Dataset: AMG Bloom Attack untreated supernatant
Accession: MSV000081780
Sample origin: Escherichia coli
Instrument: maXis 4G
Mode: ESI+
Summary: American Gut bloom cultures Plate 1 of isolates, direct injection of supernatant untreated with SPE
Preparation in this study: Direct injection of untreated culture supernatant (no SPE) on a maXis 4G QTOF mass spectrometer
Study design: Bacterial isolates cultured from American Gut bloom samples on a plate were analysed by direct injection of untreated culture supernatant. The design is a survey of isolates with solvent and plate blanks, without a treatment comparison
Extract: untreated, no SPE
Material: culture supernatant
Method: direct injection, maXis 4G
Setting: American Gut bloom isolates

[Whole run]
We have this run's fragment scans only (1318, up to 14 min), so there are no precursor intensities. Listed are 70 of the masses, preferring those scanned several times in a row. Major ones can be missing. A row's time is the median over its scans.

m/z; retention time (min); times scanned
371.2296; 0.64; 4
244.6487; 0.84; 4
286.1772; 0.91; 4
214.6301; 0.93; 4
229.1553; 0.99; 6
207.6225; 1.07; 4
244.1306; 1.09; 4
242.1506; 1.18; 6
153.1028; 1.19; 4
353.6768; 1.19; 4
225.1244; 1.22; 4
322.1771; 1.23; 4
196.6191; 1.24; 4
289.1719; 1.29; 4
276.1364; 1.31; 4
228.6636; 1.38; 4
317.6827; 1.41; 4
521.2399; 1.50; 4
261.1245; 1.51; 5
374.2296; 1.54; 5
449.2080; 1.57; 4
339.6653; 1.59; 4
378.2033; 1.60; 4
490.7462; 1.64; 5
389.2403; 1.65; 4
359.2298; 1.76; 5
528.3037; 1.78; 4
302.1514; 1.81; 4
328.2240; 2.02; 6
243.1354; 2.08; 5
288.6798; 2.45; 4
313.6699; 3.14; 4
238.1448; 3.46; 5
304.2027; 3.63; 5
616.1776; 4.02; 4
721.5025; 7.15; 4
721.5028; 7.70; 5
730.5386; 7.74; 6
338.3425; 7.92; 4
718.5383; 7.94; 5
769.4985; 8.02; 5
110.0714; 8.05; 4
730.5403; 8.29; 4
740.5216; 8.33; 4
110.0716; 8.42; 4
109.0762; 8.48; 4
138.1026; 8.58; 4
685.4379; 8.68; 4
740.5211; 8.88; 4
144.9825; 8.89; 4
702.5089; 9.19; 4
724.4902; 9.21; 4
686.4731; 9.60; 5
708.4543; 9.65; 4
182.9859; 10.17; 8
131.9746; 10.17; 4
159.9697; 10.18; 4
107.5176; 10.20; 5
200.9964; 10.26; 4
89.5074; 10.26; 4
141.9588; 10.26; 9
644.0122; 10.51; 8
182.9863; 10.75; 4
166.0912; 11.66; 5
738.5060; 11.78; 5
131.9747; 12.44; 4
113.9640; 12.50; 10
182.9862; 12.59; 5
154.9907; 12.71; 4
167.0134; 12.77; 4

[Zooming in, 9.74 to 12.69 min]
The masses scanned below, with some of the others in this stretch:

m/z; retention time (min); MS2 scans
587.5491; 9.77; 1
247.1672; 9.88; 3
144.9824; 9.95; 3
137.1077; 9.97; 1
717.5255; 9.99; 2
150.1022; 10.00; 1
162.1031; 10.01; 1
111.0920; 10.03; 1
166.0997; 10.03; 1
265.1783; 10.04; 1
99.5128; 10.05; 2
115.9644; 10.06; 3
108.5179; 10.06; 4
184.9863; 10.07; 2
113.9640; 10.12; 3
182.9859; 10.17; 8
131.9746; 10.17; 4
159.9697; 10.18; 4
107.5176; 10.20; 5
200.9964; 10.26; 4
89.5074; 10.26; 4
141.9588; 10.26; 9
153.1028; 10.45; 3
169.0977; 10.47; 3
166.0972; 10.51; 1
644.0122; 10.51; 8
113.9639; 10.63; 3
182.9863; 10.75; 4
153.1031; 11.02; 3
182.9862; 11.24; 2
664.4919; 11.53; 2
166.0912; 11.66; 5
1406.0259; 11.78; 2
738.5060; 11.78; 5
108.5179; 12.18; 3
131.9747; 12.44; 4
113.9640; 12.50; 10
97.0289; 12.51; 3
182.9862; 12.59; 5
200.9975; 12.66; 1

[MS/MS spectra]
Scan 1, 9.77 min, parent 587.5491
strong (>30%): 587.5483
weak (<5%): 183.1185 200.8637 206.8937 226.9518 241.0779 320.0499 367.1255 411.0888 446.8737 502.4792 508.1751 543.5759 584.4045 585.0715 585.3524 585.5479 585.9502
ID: Composition C36H72N2NaO2+; not identified further. This ion alone may not settle the call.

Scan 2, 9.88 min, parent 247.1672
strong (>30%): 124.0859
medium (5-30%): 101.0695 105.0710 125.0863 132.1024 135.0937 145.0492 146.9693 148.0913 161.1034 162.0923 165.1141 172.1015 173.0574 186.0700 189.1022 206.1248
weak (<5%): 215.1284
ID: Composition C12H19N6+; not identified further. This scan alone may not settle the call.

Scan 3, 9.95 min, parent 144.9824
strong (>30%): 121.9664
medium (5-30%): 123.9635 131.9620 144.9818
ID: Reads as inorganic or metal-containing ion. (p = 0.80)

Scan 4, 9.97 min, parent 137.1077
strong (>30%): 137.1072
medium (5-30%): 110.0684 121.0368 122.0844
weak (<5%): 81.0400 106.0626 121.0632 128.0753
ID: Best ion formula, uncertain: C8H13N2+.

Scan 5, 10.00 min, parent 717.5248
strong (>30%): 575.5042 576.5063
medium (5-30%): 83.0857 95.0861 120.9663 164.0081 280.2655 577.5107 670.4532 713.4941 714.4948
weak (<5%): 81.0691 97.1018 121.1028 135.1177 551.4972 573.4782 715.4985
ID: Low-mass fragments fit 95.0861 C7H11+, 83.0857 C6H11+.

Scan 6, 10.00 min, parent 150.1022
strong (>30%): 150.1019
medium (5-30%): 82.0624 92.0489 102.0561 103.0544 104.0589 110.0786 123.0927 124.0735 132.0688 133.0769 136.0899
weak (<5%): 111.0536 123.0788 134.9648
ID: Best ion formula, uncertain: C8H12N3+. This scan alone may not settle the call.

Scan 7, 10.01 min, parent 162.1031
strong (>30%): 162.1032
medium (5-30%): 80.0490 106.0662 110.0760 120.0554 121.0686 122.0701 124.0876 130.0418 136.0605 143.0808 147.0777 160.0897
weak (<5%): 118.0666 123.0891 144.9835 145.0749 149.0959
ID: Neutral losses: C3H6 to 120.0554. Low-mass fragments fit 120.0554 C6H6N3+, 106.0662 C7H8N+, 80.0490 C5H6N+.

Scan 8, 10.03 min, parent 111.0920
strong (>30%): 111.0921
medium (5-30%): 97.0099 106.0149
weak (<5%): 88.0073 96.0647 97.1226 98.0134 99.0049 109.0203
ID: Best ion formula, uncertain: C6H11N2+. This scan alone may not settle the call.

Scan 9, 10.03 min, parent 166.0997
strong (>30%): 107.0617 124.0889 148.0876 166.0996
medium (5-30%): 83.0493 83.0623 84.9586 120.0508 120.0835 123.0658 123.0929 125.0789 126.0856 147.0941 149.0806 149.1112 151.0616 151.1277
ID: Neutral losses: C2H2O to 124.0889, HNCO to 123.0929.

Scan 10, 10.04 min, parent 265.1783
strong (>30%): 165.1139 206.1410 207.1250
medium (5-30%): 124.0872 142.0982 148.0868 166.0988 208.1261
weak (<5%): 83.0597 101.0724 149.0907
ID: Best ion formula, uncertain: C12H21N6O+. This ion alone may not settle the call. (p = 0.67).
Peaks:
124.0872: C6H10N3+
142.0982: C6H12N3O+
148.0868: C8H10N3+
165.1139: C8H13N4+
206.1410: C10H16N5+
207.1250: C10H15N4O+

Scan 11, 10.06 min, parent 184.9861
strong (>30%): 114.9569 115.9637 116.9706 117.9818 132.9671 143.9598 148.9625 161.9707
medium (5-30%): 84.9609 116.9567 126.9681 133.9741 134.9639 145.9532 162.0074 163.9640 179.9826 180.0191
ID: Reads as inorganic or metal-containing ion. (p = 0.80)

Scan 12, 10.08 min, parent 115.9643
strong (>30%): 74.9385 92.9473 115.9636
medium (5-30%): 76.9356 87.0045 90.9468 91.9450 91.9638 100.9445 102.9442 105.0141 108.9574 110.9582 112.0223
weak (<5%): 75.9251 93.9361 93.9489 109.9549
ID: Reads as inorganic or metal-containing ion. (p = 0.80)

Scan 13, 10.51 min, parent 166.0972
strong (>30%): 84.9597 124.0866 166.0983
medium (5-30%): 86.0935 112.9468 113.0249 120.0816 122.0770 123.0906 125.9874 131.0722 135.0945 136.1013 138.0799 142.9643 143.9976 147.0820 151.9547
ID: Neutral losses: C2H2O to 124.0866, HNCO to 123.0906. Low-mass fragments fit 124.0866 C6H10N3+, 120.0816 C8H10N+.

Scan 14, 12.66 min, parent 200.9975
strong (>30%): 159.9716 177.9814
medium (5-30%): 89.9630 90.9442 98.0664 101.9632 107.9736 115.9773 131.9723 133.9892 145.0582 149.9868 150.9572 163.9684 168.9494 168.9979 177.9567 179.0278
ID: Reads as inorganic or metal-containing ion. (p = 0.80)

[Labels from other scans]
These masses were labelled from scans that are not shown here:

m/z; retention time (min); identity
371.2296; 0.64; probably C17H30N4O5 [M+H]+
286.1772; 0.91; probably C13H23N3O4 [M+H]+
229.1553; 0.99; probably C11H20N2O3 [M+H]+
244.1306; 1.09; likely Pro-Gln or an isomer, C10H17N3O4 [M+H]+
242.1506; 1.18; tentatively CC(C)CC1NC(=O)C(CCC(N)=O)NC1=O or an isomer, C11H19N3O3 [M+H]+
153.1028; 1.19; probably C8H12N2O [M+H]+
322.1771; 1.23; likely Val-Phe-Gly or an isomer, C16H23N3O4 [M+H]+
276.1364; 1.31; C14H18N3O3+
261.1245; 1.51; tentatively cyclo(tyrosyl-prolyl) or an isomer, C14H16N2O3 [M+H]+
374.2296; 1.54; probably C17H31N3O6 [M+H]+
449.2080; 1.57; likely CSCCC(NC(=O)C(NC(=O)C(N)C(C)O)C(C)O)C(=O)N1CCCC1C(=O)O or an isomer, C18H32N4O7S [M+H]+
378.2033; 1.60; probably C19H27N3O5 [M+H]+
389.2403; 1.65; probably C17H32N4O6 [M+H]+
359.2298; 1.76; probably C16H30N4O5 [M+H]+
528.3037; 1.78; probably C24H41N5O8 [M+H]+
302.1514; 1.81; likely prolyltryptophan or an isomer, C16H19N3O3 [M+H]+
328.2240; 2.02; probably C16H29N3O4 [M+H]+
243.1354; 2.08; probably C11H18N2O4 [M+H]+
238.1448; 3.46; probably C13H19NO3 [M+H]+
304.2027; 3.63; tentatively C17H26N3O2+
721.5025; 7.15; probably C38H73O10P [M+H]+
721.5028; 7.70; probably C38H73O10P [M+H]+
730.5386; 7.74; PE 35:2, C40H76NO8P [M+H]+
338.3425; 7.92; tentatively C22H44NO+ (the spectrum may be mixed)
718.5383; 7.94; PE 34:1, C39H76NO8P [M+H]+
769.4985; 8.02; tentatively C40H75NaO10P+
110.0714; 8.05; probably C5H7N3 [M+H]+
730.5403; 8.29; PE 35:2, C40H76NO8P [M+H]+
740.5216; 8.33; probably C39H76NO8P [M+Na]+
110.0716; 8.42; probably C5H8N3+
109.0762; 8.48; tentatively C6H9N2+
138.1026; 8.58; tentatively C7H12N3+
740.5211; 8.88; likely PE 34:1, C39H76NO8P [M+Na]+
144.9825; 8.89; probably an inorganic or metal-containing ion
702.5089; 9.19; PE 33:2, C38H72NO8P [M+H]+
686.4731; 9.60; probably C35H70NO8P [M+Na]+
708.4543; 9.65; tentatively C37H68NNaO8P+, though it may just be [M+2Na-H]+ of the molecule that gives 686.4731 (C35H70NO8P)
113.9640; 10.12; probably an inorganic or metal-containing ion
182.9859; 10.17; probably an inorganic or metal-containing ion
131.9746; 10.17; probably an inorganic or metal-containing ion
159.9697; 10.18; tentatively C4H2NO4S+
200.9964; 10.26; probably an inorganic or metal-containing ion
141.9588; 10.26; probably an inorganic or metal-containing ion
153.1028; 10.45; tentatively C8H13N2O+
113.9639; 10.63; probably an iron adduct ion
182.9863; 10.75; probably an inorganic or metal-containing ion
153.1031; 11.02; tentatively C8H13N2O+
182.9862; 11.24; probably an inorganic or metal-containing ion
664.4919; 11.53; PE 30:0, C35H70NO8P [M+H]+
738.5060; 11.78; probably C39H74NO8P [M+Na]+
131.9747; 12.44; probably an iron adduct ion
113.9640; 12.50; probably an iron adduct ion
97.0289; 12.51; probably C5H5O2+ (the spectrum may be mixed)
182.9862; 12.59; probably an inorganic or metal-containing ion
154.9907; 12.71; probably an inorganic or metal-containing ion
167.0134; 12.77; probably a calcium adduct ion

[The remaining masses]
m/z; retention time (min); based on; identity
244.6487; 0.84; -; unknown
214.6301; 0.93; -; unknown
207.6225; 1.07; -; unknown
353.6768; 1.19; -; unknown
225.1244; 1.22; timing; probably [M+H-NH3]+ of the molecule that gives 242.1506 (tentatively CC(C)CC1NC(=O)C(CCC(N)=O)NC1=O or an isomer)
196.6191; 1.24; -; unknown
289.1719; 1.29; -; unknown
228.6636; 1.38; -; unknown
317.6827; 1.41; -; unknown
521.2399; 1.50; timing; probably [2M+H]+ of the molecule that gives 261.1245 (tentatively cyclo(tyrosyl-prolyl) or an isomer)
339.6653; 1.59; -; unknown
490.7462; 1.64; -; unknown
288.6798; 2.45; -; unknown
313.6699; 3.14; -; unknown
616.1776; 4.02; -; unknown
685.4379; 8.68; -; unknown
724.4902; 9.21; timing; probably [M+Na]+ of the molecule that gives 702.5089 (PE 33:2)
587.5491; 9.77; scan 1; probably C36H72N2NaO2+
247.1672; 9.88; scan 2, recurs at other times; probably C12H19N6+ (perhaps background, or a peak's tail)
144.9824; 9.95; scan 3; probably an inorganic or metal-containing ion
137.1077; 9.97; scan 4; tentatively C8H13N2+
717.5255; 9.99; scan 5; unknown
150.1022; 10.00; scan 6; tentatively C8H12N3+
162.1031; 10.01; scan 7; unknown
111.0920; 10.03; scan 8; tentatively C6H11N2+
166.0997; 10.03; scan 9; unknown
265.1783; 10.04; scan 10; tentatively C12H21N6O+
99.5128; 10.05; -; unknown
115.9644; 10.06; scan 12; probably an inorganic or metal-containing ion
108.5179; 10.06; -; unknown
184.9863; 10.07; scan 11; probably an inorganic or metal-containing ion
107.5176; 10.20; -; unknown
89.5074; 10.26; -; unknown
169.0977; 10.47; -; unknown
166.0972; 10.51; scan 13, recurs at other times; unknown (perhaps background, or a peak's tail)
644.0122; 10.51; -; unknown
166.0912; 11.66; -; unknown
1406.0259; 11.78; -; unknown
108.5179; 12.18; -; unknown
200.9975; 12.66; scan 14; probably an inorganic or metal-containing ion

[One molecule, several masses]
- At 1.18 min, 2 masses probably come from one molecule, tentatively CC(C)CC1NC(=O)C(CCC(N)=O)NC1=O or an isomer (C11H19N3O3): 242.1506 [M+H]+ and 225.1244 [M+H-NH3]+.
- At 1.51 min, 2 masses probably come from one molecule, tentatively cyclo(tyrosyl-prolyl) or an isomer (C14H16N2O3): 261.1245 [M+H]+ and 521.2399 [2M+H]+.
- At 9.19 min, 2 masses probably come from one molecule, PE 33:2 (C38H72NO8P): 702.5089 [M+H]+ and 724.4902 [M+Na]+.